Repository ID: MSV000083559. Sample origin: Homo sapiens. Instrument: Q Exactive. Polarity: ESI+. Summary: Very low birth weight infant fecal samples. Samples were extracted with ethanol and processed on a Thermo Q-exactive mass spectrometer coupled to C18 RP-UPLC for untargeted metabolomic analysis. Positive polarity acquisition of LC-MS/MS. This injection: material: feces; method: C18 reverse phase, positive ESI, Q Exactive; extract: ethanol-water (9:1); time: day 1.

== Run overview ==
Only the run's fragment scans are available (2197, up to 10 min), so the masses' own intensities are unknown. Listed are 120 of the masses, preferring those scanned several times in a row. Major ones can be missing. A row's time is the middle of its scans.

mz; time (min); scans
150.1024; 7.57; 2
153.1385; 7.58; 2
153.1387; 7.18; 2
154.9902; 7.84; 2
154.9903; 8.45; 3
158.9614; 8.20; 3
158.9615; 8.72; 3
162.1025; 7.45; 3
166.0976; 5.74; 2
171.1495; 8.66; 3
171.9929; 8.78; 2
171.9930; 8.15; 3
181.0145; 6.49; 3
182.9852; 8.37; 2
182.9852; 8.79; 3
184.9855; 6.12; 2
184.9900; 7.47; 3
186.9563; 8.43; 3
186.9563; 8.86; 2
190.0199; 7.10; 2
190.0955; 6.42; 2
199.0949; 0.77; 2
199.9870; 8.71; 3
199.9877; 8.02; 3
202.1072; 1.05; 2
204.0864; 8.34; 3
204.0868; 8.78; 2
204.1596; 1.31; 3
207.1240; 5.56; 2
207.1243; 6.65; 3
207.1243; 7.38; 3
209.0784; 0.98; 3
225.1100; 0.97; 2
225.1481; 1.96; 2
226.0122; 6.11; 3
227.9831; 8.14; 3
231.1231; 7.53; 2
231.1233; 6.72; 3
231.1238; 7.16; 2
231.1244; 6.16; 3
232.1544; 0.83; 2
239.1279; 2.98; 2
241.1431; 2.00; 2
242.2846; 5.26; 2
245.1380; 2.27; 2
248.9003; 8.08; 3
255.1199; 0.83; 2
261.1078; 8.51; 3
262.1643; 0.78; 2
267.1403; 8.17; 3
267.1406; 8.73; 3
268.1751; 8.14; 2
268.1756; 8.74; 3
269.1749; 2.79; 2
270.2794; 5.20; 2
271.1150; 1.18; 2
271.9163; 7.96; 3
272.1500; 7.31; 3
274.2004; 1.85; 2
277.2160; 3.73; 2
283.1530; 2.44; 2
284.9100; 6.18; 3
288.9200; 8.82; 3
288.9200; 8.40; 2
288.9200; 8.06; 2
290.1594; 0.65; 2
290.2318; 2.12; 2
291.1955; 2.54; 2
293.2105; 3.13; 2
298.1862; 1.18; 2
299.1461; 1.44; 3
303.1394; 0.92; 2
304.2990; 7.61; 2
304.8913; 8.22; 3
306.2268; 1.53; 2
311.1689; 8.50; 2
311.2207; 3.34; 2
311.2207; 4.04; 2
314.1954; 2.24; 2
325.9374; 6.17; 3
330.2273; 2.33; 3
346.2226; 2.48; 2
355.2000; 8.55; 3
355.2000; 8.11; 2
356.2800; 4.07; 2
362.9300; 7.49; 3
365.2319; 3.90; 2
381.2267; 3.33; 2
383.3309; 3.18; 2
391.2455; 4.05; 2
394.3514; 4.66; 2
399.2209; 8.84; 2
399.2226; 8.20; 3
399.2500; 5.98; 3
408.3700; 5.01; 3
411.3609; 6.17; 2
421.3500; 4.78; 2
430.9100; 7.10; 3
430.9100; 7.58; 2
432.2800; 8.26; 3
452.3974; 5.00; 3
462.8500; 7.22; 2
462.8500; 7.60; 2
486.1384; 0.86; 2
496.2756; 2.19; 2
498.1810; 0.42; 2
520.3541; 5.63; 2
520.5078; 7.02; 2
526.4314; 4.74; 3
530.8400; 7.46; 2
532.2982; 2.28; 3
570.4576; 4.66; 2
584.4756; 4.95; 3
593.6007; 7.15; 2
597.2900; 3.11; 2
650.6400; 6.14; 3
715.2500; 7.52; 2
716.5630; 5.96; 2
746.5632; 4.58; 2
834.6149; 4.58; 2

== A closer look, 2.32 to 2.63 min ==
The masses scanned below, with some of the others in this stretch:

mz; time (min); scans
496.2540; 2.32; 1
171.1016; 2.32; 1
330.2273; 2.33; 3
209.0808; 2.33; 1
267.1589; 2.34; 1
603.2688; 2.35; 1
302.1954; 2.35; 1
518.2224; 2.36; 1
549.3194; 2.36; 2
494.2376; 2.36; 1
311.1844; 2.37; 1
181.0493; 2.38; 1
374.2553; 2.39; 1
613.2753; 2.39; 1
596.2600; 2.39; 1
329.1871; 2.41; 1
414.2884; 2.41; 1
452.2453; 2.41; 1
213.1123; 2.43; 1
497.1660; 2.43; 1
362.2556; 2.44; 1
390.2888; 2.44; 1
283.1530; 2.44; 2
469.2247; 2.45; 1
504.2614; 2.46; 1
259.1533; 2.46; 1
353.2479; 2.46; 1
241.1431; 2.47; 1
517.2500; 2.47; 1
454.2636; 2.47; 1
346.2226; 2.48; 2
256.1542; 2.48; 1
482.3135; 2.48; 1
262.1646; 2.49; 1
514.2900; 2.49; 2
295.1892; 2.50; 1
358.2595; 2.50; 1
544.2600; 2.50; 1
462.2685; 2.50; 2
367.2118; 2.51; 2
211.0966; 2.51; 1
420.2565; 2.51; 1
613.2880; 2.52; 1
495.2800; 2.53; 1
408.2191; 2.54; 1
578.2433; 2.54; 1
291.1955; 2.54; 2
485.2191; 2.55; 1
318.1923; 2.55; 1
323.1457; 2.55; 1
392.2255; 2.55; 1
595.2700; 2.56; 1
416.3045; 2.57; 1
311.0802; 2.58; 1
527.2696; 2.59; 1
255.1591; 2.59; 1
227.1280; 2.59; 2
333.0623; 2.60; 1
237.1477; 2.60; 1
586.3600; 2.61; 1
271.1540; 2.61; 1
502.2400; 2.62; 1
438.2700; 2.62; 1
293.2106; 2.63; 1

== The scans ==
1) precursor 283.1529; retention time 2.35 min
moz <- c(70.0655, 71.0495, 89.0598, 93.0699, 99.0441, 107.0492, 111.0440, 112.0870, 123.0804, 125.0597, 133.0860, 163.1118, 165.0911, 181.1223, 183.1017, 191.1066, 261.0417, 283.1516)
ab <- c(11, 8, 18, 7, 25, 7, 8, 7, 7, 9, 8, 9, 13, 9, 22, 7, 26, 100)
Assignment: Low-mass fragments fit 93.0699 C7H9+, 89.0598 C4H9O2+, 70.0655 C4H8N+. Commonly read as 89.0598 (polyethylene glycol unit), 70.0655 (proline immonium), though other structures fit.

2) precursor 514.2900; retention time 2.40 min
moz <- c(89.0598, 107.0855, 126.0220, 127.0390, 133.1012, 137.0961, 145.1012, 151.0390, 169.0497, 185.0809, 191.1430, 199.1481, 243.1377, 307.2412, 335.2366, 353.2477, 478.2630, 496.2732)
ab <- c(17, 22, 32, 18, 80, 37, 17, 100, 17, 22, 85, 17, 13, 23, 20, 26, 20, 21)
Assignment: Ranked ion formulas (unconfirmed): C26H45NO7P+, score 0.11. Low-mass fragments fit 145.1012 C11H13+, 133.1012 C10H13+, 107.0855 C8H11+, 89.0598 C4H9O2+. Commonly read as 89.0598 (polyethylene glycol unit), though other structures fit.

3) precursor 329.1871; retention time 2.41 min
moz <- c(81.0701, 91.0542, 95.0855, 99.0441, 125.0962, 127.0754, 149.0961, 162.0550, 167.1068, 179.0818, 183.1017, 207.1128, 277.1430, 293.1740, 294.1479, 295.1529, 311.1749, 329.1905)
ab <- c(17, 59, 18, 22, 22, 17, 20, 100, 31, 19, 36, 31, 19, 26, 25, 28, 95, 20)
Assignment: Likely labetalol, CC(CCc1ccccc1)NCC(O)c1ccc(O)c(C(N)=O)c1 (C19H24N2O3, [M+H]+). This scan alone may not settle the call.
Annotated peaks:
- 81.0701: C6H9+
- 91.0542: C7H7+ benzyl/tropylium
- 95.0855: C7H11+
- 99.0441: C5H7O2+
- 125.0962: C8H13O+
- 127.0754: C7H11O2+
- 149.0961: C10H13O+
- 162.0550: C9H8NO2+
- 167.1068: C10H15O2+
- 179.0818: C9H11N2O2+
- 183.1017: C10H15O3+
- 207.1128: C11H15N2O2+
- 294.1479: C19H20NO2+ (loss of H2O + NH3)
- 311.1749: C19H23N2O2+ (loss of H2O)
Structure candidates for C19H24N2O3 [M+H]+, most likely first:
- labetalol, CC(CCc1ccccc1)NCC(O)c1ccc(O)c(C(N)=O)c1: 0.78
- something else: 0.22

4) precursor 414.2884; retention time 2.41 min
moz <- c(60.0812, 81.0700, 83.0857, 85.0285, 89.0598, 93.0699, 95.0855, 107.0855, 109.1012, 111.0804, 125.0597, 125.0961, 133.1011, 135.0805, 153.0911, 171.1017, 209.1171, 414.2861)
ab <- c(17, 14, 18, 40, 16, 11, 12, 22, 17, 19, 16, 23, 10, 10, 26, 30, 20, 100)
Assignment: Low-mass fragments fit 133.1011 C10H13+, 109.1012 C8H13+, 107.0855 C8H11+, 95.0855 C7H11+, 93.0699 C7H9+, 89.0598 C4H9O2+, 85.0285 C4H5O2+, 83.0857 C6H11+, 81.0700 C6H9+, 60.0812 C3H10N+. Commonly read as 89.0598 (polyethylene glycol unit), 85.0285 (the acylcarnitine marker), though other structures fit.

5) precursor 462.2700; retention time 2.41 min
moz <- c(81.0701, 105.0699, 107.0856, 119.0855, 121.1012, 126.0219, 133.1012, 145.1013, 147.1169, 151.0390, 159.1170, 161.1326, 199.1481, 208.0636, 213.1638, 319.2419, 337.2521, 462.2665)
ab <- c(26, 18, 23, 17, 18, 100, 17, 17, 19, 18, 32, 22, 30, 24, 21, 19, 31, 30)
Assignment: Ion formula probably C26H40NO4S+.
Annotated peaks:
- 81.0701: C6H9+
- 105.0699: C8H9+
- 107.0856: C8H11+
- 119.0855: C9H11+
- 121.1012: C9H13+
- 126.0219: C2H8NO3S+
- 133.1012: C10H13+
- 145.1013: C11H13+
- 147.1169: C11H15+
- 151.0390: C8H7O3+
- 159.1170: C12H15+
- 161.1326: C12H17+
- 199.1481: C15H19+
- 208.0636: C7H14NO4S+
- 213.1638: C16H21+
- 319.2419: C24H31+
- 337.2521: C24H33O+
- 462.2665: precursor

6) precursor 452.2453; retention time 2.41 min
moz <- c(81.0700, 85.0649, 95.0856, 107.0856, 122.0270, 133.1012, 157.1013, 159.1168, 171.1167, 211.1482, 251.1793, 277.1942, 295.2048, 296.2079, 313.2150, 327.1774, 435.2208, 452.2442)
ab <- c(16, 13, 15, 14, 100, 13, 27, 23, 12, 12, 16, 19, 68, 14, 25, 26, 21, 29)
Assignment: C24H38NO5S+; most likely C24H37NO5S as [M+H]+. No structure assigned. This scan alone may not settle the call.
Annotated peaks:
- 81.0700: C6H9+
- 85.0649: C5H9O+
- 95.0856: C7H11+
- 107.0856: C8H11+
- 122.0270: C3H8NO2S+
- 133.1012: C10H13+
- 157.1013: C12H13+
- 159.1168: C12H15+
- 171.1167: C13H15+
- 211.1482: C16H19+
- 251.1793: C19H23+
- 277.1942: C21H25+
- 295.2048: C21H27O+
- 313.2150: C21H29O2+
- 327.1774: C21H27OS+
- 435.2208: C24H35O5S+ (loss of NH3)
- 452.2442: precursor

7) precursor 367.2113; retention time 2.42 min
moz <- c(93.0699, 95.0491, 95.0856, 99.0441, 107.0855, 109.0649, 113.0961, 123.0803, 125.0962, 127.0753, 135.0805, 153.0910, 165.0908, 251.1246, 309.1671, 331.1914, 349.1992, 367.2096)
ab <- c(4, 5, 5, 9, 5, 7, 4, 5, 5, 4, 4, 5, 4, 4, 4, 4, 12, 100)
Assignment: Ion formula probably C18H32NaO6+.
Annotated peaks:
- 93.0699: C7H9+
- 95.0491: C6H7O+
- 95.0856: C7H11+
- 99.0441: C5H7O2+
- 107.0855: C8H11+
- 109.0649: C7H9O+
- 113.0961: C7H13O+
- 123.0803: C8H11O+
- 125.0962: C8H13O+
- 127.0753: C7H11O2+
- 135.0805: C9H11O+
- 153.0910: C9H13O2+
- 165.0908: C10H13O2+
- 251.1246: C12H20NaO4+
- 309.1671: C15H26NaO5+ (loss of C3H6O)
- 349.1992: C18H30NaO5+ (loss of H2O)
- 367.2096: precursor

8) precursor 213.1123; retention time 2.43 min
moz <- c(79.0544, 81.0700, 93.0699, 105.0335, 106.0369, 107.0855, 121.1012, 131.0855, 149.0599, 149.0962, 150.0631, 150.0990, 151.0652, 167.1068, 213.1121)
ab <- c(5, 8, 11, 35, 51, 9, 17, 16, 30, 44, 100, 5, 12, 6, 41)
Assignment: C11H17O4+; most likely C11H16O4 as [M+H]+. No structure assigned.

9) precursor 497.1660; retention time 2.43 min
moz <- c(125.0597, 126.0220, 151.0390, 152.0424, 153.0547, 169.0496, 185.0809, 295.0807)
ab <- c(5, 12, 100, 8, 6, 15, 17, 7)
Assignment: Tentatively COc1cc(C(=O)OCC2OC(Oc3cc(OC)c(OC)c(OC)c3)C(O)C(O)C2O)ccc1O or a related isomer (C23H28O12, [M+H]+). Class: Tannins.
Annotated peaks:
- 125.0597: C7H9O2+
- 151.0390: C8H7O3+
- 153.0547: C8H9O3+
- 169.0496: C8H9O4+
- 185.0809: C9H13O4+
- 295.0807: C14H15O7+

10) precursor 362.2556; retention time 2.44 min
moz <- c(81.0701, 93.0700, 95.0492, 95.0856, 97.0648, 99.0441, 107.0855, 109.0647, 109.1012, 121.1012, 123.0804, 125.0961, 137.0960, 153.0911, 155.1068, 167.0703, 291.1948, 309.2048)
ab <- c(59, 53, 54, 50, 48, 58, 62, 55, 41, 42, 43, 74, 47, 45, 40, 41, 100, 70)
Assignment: Tentatively delta14-9-PhytoF, CCC(O)C=CC(O)C1CC(O)C(CCCCCCCC(=O)O)O1 or a related isomer (C18H32O6, [M+NH4]+).
Annotated peaks:
- 81.0701: C6H9+
- 93.0700: C7H9+
- 95.0492: C6H7O+
- 95.0856: C7H11+
- 97.0648: C6H9O+
- 99.0441: C5H7O2+
- 107.0855: C8H11+
- 109.0647: C7H9O+
- 109.1012: C8H13+
- 121.1012: C9H13+
- 123.0804: C8H11O+
- 125.0961: C8H13O+
- 137.0960: C9H13O+
- 153.0911: C9H13O2+
- 155.1068: C9H15O2+
- 167.0703: C9H11O3+
- 291.1948: C18H27O3+
- 309.2048: C18H29O4+ (loss of 2 H2O + NH3)
Structure candidates for C18H32O6 [M+NH4]+, most likely first:
- delta14-9-PhytoF, CCC(O)C=CC(O)C1CC(O)C(CCCCCCCC(=O)O)O1: 0.08
- FA 18:2+4O, CCC(O)C1CC(O)C(C=CC(O)CCCCCCCC(=O)O)O1: 0.04
- delta10-13-PhytoF, CCC1OC(C(O)C=CC(O)CCCCCCCC(=O)O)CC1O: 0.03
- something else: 0.85

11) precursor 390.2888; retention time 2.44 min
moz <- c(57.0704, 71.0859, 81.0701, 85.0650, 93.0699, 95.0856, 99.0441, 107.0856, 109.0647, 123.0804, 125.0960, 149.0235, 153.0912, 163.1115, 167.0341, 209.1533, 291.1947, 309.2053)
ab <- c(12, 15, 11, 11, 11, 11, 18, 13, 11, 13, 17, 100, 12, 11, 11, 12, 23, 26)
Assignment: Low-mass fragments fit 107.0856 C8H11+, 95.0856 C7H11+, 93.0699 C7H9+, 81.0701 C6H9+, 71.0859 C5H11+, 57.0704 C4H9+.

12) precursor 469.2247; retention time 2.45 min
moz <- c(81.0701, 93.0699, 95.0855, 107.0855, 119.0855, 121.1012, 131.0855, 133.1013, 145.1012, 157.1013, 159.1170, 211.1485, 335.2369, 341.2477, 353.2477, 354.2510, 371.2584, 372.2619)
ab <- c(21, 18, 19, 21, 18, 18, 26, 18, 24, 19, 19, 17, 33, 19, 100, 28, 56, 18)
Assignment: Ion formula probably C24H37O7S+.
Annotated peaks:
- 81.0701: C6H9+
- 93.0699: C7H9+
- 95.0855: C7H11+
- 107.0855: C8H11+
- 119.0855: C9H11+
- 121.1012: C9H13+
- 131.0855: C10H11+
- 133.1013: C10H13+
- 145.1012: C11H13+
- 157.1013: C12H13+
- 159.1170: C12H15+
- 211.1485: C16H19+
- 341.2477: C23H33O2+
- 371.2584: C24H35O3+ (loss of H2O4S)
Structure candidates for C24H38O8S [M+H-H2O]+, most likely first:
- CC(CCC(=O)O)C1CCC2C3C(OS(=O)(=O)O)CC4CC(=O)CCC4(C)C3CC(O)C12C: 0.48
- something else: 0.52

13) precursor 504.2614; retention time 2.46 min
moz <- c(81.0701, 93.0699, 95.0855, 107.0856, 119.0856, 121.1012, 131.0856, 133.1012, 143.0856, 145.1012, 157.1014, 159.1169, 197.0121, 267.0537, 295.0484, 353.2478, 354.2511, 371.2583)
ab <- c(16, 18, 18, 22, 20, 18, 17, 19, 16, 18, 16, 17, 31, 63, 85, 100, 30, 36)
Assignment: C24H42NO8S+; most likely C24H38O8S as [M+NH4]+. No structure assigned.
Annotated peaks:
- 81.0701: C6H9+
- 93.0699: C7H9+
- 95.0855: C7H11+
- 107.0856: C8H11+
- 119.0856: C9H11+
- 121.1012: C9H13+
- 131.0856: C10H11+
- 133.1012: C10H13+
- 143.0856: C11H11+
- 145.1012: C11H13+
- 157.1014: C12H13+
- 159.1169: C12H15+
- 197.0121: C5H9O6S+
- 267.0537: C9H15O7S+
- 295.0484: C10H15O8S+

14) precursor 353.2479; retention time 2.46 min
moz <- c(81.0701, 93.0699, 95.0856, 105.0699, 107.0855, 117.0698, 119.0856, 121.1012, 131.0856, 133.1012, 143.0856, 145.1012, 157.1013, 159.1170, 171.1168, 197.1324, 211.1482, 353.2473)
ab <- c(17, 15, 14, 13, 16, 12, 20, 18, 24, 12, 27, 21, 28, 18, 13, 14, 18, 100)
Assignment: The ion is C24H33O2+.
Annotated peaks:
- 81.0701: C6H9+
- 93.0699: C7H9+
- 95.0856: C7H11+
- 105.0699: C8H9+
- 107.0855: C8H11+
- 117.0698: C9H9+
- 119.0856: C9H11+
- 121.1012: C9H13+
- 131.0856: C10H11+
- 133.1012: C10H13+
- 143.0856: C11H11+
- 145.1012: C11H13+
- 157.1013: C12H13+
- 159.1170: C12H15+
- 171.1168: C13H15+
- 197.1324: C15H17+
- 211.1482: C16H19+
- 353.2473: precursor

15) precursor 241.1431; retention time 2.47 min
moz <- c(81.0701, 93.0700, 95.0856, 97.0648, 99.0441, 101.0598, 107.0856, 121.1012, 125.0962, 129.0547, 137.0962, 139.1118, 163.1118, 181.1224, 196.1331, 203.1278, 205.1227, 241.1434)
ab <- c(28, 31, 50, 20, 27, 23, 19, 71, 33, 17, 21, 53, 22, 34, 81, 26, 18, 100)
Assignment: Ion formula probably C13H21O4+.
Annotated peaks:
- 81.0701: C6H9+
- 93.0700: C7H9+
- 95.0856: C7H11+
- 97.0648: C6H9O+
- 99.0441: C5H7O2+
- 101.0598: C5H9O2+
- 107.0856: C8H11+
- 121.1012: C9H13+
- 125.0962: C8H13O+
- 129.0547: C6H9O3+
- 137.0962: C9H13O+
- 139.1118: C9H15O+
- 163.1118: C11H15O+ (loss of C2H6O3)
- 181.1224: C11H17O2+ (loss of C2H4O2)
- 203.1278: C10H19O4+ (loss of C3H2)
- 205.1227: C13H17O2+ (loss of 2 H2O)
- 241.1434: precursor
Structure candidates for C13H20O4 [M+H]+, most likely first:
- bis(prop-2-enyl) heptanedioate, C=CCOC(=O)CCCCCC(=O)OCC=C: 0.04
- C#CCOC(=O)CCCCCCCCC(=O)O (in silico): 0.03
- 9-acetyloxynona-2,7-dienyl acetate, CC(=O)OCC=CCCCC=CCOC(C)=O: 0.03
- something else: 0.90

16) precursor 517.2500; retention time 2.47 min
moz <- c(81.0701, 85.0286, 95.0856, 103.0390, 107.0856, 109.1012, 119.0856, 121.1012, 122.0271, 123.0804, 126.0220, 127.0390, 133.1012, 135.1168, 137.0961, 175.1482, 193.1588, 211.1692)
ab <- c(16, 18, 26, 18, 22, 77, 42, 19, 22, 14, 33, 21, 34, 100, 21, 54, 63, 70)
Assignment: Low-mass fragments fit 135.1168 C10H15+, 133.1012 C10H13+, 121.1012 C9H13+, 119.0856 C9H11+, 109.1012 C8H13+, 107.0856 C8H11+, 103.0390 C4H7O3+, 95.0856 C7H11+, 85.0286 C4H5O2+, 81.0701 C6H9+.

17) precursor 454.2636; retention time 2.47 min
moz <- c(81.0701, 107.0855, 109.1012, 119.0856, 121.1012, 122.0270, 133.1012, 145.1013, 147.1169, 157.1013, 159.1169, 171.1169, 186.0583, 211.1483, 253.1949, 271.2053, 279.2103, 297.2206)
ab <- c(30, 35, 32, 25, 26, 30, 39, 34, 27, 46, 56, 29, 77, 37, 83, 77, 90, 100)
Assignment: C24H40NO5S+; most likely C24H39NO5S as [M+H]+. No structure assigned.
Annotated peaks:
- 81.0701: C6H9+
- 107.0855: C8H11+
- 109.1012: C8H13+
- 119.0856: C9H11+
- 121.1012: C9H13+
- 122.0270: C3H8NO2S+
- 133.1012: C10H13+
- 145.1013: C11H13+
- 147.1169: C11H15+
- 157.1013: C12H13+
- 159.1169: C12H15+
- 171.1169: C13H15+
- 186.0583: C8H12NO2S+
- 211.1483: C16H19+
- 253.1949: C19H25+
- 271.2053: C19H27O+
- 279.2103: C21H27+
- 297.2206: C21H29O+

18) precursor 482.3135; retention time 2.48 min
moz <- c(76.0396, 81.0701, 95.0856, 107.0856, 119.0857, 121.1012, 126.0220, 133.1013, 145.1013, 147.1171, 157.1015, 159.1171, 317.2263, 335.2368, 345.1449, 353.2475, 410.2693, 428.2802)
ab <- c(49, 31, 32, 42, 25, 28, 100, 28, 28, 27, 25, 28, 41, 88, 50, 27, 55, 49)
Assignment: C26H44NO7+; most likely C26H43NO7 as [M+H]+. No structure assigned. This scan alone may not settle the call.
Annotated peaks:
- 76.0396: C2H6NO2+
- 81.0701: C6H9+
- 95.0856: C7H11+
- 107.0856: C8H11+
- 119.0857: C9H11+
- 121.1012: C9H13+
- 133.1013: C10H13+
- 145.1013: C11H13+
- 147.1171: C11H15+
- 157.1015: C12H13+
- 159.1171: C12H15+
- 317.2263: C24H29+
- 335.2368: C24H31O+
- 353.2475: C24H33O2+
- 410.2693: C26H36NO3+
- 428.2802: C26H38NO4+ (loss of 3 H2O)

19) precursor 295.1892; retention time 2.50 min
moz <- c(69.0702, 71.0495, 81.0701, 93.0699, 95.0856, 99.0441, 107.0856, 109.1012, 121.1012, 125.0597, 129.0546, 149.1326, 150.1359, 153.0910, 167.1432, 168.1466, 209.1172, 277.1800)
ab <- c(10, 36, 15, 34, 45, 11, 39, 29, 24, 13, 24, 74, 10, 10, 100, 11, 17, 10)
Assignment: C17H27O4+; most likely C17H26O4 as [M+H]+. No structure assigned.
Annotated peaks:
- 69.0702: C5H9+
- 71.0495: C4H7O+
- 81.0701: C6H9+
- 93.0699: C7H9+
- 95.0856: C7H11+
- 99.0441: C5H7O2+
- 107.0856: C8H11+
- 109.1012: C8H13+
- 121.1012: C9H13+
- 125.0597: C7H9O2+
- 129.0546: C6H9O3+
- 149.1326: C11H17+
- 153.0910: C9H13O2+
- 167.1432: C11H19O+
- 209.1172: C12H17O3+ (loss of C5H10O)
- 277.1800: C17H25O3+ (loss of H2O)

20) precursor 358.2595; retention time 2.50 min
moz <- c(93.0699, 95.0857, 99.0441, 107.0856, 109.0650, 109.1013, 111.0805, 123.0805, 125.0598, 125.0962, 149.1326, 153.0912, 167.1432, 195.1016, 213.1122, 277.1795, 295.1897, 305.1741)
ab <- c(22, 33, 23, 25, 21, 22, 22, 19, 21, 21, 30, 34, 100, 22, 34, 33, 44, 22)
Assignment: C19H36NO5+; most likely C19H32O5 as [M+NH4]+. No structure assigned.
Annotated peaks:
- 93.0699: C7H9+
- 95.0857: C7H11+
- 99.0441: C5H7O2+
- 107.0856: C8H11+
- 109.0650: C7H9O+
- 109.1013: C8H13+
- 111.0805: C7H11O+
- 123.0805: C8H11O+
- 125.0598: C7H9O2+
- 125.0962: C8H13O+
- 149.1326: C11H17+
- 153.0912: C9H13O2+
- 167.1432: C11H19O+
- 195.1016: C11H15O3+
- 213.1122: C11H17O4+
- 277.1795: C17H25O3+
- 295.1897: C17H27O4+

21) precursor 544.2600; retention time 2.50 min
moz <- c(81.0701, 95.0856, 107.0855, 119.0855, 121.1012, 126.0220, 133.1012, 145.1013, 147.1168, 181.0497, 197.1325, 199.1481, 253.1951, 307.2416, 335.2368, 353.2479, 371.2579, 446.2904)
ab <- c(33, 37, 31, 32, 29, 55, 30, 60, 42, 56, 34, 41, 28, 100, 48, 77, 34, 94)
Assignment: Ranked ion formulas (unconfirmed): C26H42NO9S+, score 0.10. Low-mass fragments fit 147.1168 C11H15+, 145.1013 C11H13+, 133.1012 C10H13+, 121.1012 C9H13+, 119.0855 C9H11+, 107.0855 C8H11+, 95.0856 C7H11+, 81.0701 C6H9+.

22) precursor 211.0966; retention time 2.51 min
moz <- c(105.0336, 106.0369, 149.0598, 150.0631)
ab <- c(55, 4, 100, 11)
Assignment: Tentatively 2-(2-Hydroxyethoxy)ethyl benzoate, O=C(OCCOCCO)c1ccccc1 or a related isomer (C11H14O4, [M+H]+).
Annotated peaks:
- 105.0336: C7H5O+
- 149.0598: C9H9O2+ (loss of C2H6O2)
Structure candidates for C11H14O4 [M+H]+, most likely first:
- 2-(2-Hydroxyethoxy)ethyl benzoate, O=C(OCCOCCO)c1ccccc1: 0.44
- something else: 0.56

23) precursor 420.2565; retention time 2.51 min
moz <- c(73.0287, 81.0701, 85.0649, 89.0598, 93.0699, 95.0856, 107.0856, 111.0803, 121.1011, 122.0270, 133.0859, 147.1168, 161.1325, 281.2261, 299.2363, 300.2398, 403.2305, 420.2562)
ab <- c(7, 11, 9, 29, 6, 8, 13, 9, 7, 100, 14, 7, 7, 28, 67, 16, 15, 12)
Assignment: C24H38NO3S+; most likely C24H37NO3S as [M+H]+. No structure assigned.
Annotated peaks:
- 73.0287: C3H5O2+
- 81.0701: C6H9+
- 85.0649: C5H9O+
- 93.0699: C7H9+
- 95.0856: C7H11+
- 107.0856: C8H11+
- 111.0803: C7H11O+
- 121.1011: C9H13+
- 122.0270: C3H8NO2S+
- 147.1168: C11H15+
- 161.1325: C12H17+
- 281.2261: C21H29+
- 299.2363: C21H31O+
- 403.2305: C24H35O3S+ (loss of NH3)
- 420.2562: precursor

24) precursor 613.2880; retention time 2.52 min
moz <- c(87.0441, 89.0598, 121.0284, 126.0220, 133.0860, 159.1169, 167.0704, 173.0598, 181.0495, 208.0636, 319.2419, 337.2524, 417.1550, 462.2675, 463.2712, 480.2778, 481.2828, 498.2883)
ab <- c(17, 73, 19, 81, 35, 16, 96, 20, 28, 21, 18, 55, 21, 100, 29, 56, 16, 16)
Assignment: Low-mass fragments fit 159.1169 C12H15+, 89.0598 C4H9O2+, 87.0441 C4H7O2+. Commonly read as 89.0598 (polyethylene glycol unit), though other structures fit.

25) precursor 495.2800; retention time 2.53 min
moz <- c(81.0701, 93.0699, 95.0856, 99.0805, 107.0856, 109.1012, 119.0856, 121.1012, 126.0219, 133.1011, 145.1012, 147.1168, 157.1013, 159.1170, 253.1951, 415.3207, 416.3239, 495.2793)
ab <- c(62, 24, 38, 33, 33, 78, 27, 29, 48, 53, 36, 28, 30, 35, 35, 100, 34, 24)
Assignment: Ion formula probably C27H43O6S+. This scan alone may not settle the call.
Annotated peaks:
- 81.0701: C6H9+
- 93.0699: C7H9+
- 95.0856: C7H11+
- 99.0805: C6H11O+
- 107.0856: C8H11+
- 109.1012: C8H13+
- 119.0856: C9H11+
- 121.1012: C9H13+
- 133.1011: C10H13+
- 145.1012: C11H13+
- 147.1168: C11H15+
- 157.1013: C12H13+
- 159.1170: C12H15+
- 253.1951: C19H25+
- 415.3207: C27H43O3+ (loss of SO3)
- 495.2793: precursor

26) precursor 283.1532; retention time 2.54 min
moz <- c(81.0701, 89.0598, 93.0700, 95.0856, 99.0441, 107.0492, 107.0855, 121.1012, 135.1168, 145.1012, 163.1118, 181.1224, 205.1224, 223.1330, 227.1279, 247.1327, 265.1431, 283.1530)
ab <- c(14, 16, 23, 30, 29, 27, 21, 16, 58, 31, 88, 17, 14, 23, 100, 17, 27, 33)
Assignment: C15H23O5+; most likely C15H22O5 as [M+H]+. No structure assigned.
Annotated peaks:
- 81.0701: C6H9+
- 89.0598: C4H9O2+
- 93.0700: C7H9+
- 95.0856: C7H11+
- 99.0441: C5H7O2+
- 107.0492: C7H7O+
- 107.0855: C8H11+
- 121.1012: C9H13+
- 135.1168: C10H15+
- 145.1012: C11H13+
- 163.1118: C11H15O+
- 181.1224: C11H17O2+
- 205.1224: C13H17O2+ (loss of C2H6O3)
- 223.1330: C13H19O3+ (loss of C2H4O2)
- 227.1279: C12H19O4+ (loss of C3H4O)
- 247.1327: C15H19O3+ (loss of 2 H2O)
- 265.1431: C15H21O4+ (loss of H2O)
- 283.1530: precursor
Structure candidates for C15H22O5 [M+H]+, most likely first:
- artemisinin, CC1CCC2C(C)C(=O)OC3OC4(C)CCC1C32OO4: 0.32
- (3-acetyloxy-5-hydroxy-7-methyl-1-adamantyl) acetate, CC(=O)OC12CC3(C)CC(O)(C1)CC(OC(C)=O)(C3)C2: 0.08
- ethyl 8-(3-hydroxy-5-oxocyclopenten-1-yl)-2-oxooctanoate, CCOC(=O)C(=O)CCCCCCC1=CC(O)CC1=O: 0.04
- O=C(CCC1CO1)C1CCCCC1C(=O)OCC1CO1: 0.04
- something else: 0.52

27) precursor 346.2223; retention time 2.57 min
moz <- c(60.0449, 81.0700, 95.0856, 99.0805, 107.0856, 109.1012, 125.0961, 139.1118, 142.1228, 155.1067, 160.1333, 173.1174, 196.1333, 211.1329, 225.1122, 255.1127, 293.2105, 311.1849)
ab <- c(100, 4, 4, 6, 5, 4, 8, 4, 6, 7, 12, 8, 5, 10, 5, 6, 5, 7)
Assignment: Ion formula probably C17H32NO6+. This scan alone may not settle the call.
Annotated peaks:
- 81.0700: C6H9+
- 95.0856: C7H11+
- 99.0805: C6H11O+
- 107.0856: C8H11+
- 109.1012: C8H13+
- 125.0961: C8H13O+
- 139.1118: C9H15O+
- 155.1067: C9H15O2+
- 160.1333: C8H18NO2+
- 173.1174: C9H17O3+
- 196.1333: C11H18NO2+
- 211.1329: C12H19O3+
- 311.1849: C17H27O5+ (loss of H2O + NH3)

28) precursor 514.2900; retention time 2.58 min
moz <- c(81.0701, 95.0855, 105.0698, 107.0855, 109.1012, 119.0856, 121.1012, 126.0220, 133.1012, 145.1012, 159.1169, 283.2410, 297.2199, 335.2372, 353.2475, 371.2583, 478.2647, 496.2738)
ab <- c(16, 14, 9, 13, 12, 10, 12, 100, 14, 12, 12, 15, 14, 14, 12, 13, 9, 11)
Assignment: Low-mass fragments fit 159.1169 C12H15+, 145.1012 C11H13+, 133.1012 C10H13+, 121.1012 C9H13+, 119.0856 C9H11+, 109.1012 C8H13+, 107.0855 C8H11+, 105.0698 C8H9+, 95.0855 C7H11+, 81.0701 C6H9+.

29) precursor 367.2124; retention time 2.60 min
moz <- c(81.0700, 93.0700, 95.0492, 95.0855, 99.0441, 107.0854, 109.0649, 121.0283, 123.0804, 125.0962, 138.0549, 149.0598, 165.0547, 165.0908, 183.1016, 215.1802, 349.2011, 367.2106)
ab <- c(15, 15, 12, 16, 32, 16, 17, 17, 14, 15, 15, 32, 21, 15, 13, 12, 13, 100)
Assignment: Elutes with scan 10, and together they fit one molecule, C18H32O6, as [M+NH4]+ there and [M+Na]+ here. From this scan alone: C20H31O6+; most likely C20H30O6 as [M+H]+. No structure assigned.
Annotated peaks:
- 81.0700: C6H9+
- 93.0700: C7H9+
- 95.0492: C6H7O+
- 95.0855: C7H11+
- 99.0441: C5H7O2+
- 107.0854: C8H11+
- 109.0649: C7H9O+
- 121.0283: C7H5O2+
- 123.0804: C8H11O+
- 125.0962: C8H13O+
- 149.0598: C9H9O2+
- 165.0547: C9H9O3+
- 165.0908: C10H13O2+
- 183.1016: C10H15O3+
- 215.1802: C16H23+
- 349.2011: C20H29O5+ (loss of H2O)
- 367.2106: precursor

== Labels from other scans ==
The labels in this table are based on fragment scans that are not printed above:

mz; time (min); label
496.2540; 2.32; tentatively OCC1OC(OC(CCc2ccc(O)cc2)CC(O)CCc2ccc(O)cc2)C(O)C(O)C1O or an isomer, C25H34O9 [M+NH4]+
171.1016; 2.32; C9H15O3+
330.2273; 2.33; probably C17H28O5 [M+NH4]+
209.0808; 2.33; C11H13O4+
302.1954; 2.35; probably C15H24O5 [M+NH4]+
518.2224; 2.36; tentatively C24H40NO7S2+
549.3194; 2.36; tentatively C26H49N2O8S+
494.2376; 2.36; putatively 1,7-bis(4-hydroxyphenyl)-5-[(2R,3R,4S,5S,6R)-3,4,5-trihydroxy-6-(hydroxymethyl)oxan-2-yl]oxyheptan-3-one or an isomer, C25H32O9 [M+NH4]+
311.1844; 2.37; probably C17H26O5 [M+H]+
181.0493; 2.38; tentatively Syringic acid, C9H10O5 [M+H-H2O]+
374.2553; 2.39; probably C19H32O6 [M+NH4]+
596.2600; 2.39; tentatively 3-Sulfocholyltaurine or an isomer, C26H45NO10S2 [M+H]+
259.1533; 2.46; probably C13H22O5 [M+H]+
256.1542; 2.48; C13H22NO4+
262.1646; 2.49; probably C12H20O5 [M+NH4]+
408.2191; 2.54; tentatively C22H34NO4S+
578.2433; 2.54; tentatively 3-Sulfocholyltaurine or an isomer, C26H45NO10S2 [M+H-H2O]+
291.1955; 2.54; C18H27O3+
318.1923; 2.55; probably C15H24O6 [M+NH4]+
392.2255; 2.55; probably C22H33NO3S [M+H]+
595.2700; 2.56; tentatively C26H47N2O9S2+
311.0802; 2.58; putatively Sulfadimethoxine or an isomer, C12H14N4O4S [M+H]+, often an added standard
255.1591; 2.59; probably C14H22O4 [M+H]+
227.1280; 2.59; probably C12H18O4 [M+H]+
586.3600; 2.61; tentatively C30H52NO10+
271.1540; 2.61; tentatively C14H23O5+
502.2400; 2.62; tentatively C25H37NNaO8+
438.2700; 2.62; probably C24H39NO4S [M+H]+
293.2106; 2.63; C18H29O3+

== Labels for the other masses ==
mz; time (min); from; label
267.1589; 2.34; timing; probably [M+H-H2O]+ of the molecule that gives 302.1954 (C15H24O5)
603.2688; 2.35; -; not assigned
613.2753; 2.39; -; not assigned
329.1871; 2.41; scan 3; likely labetalol, C19H24N2O3 [M+H]+
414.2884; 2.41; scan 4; not assigned
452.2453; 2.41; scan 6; probably C24H37NO5S [M+H]+
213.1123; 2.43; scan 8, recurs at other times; probably C11H16O4 [M+H]+ (perhaps background, or a peak's tail)
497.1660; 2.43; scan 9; tentatively COc1cc(C(=O)OCC2OC(Oc3cc(OC)c(OC)c(OC)c3)C(O)C(O)C2O)ccc1O or an isomer, C23H28O12 [M+H]+
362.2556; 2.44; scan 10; tentatively delta14-9-PhytoF or an isomer, C18H32O6 [M+NH4]+
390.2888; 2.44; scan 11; not assigned
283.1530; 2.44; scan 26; probably C15H22O5 [M+H]+
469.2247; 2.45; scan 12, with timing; probably [M+H-H2O]+ of the molecule that gives 504.2614 (C24H38O8S)
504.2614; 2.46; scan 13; probably C24H38O8S [M+NH4]+
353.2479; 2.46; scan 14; C24H33O2+
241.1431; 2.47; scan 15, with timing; probably [M+H-H2O]+ of the molecule that gives 259.1533 (C13H22O5)
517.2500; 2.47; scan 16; not assigned
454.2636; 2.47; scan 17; probably C24H39NO5S [M+H]+
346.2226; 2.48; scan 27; tentatively C17H32NO6+
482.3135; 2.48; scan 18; probably C26H43NO7 [M+H]+
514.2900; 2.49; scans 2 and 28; not assigned
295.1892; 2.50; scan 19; probably C17H26O4 [M+H]+
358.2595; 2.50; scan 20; probably C19H32O5 [M+NH4]+
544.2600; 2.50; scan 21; not assigned
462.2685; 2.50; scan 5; tentatively C26H40NO4S+
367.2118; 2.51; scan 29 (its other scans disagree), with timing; probably C20H30O6 [M+H]+, though it may just be [M+Na]+ of the molecule that gives 362.2556 (tentatively delta14-9-PhytoF or an isomer)
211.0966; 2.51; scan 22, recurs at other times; tentatively 2-(2-Hydroxyethoxy)ethyl benzoate or an isomer, C11H14O4 [M+H]+, usually a lab contaminant (perhaps background, or a peak's tail)
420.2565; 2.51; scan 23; probably C24H37NO3S [M+H]+
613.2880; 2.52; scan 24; not assigned
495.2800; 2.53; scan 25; tentatively C27H43O6S+
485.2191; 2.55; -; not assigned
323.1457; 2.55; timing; probably [M+Na]+ of the molecule that gives 318.1923 (C15H24O6)
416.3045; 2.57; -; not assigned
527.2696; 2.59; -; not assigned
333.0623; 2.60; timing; probably [M+Na]+ of the molecule that gives 311.0802 (putatively Sulfadimethoxine or an isomer), often an added standard
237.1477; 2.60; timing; probably [M+H-H2O]+ of the molecule that gives 255.1591 (C14H22O4)

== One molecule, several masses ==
- At 2.35 min, 2 masses probably come from one molecule, C15H24O5: 302.1954 [M+NH4]+ and 267.1589 [M+H-H2O]+.
- At 2.46 min, 2 masses probably come from one molecule, C24H38O8S: 504.2614 [M+NH4]+ and 469.2247 [M+H-H2O]+.
- At 2.46 min, 2 masses probably come from one molecule, C13H22O5: 259.1533 [M+H]+ and 241.1431 [M+H-H2O]+.
- At 2.55 min, 2 masses probably come from one molecule, C15H24O6: 318.1923 [M+NH4]+ and 323.1457 [M+Na]+.
- At 2.58 min, 2 masses probably come from one molecule, putatively Sulfadimethoxine or an isomer (C12H14N4O4S), often an added standard: 311.0802 [M+H]+ and 333.0623 [M+Na]+.
- At 2.59 min, 2 masses probably come from one molecule, C14H22O4: 255.1591 [M+H]+ and 237.1477 [M+H-H2O]+.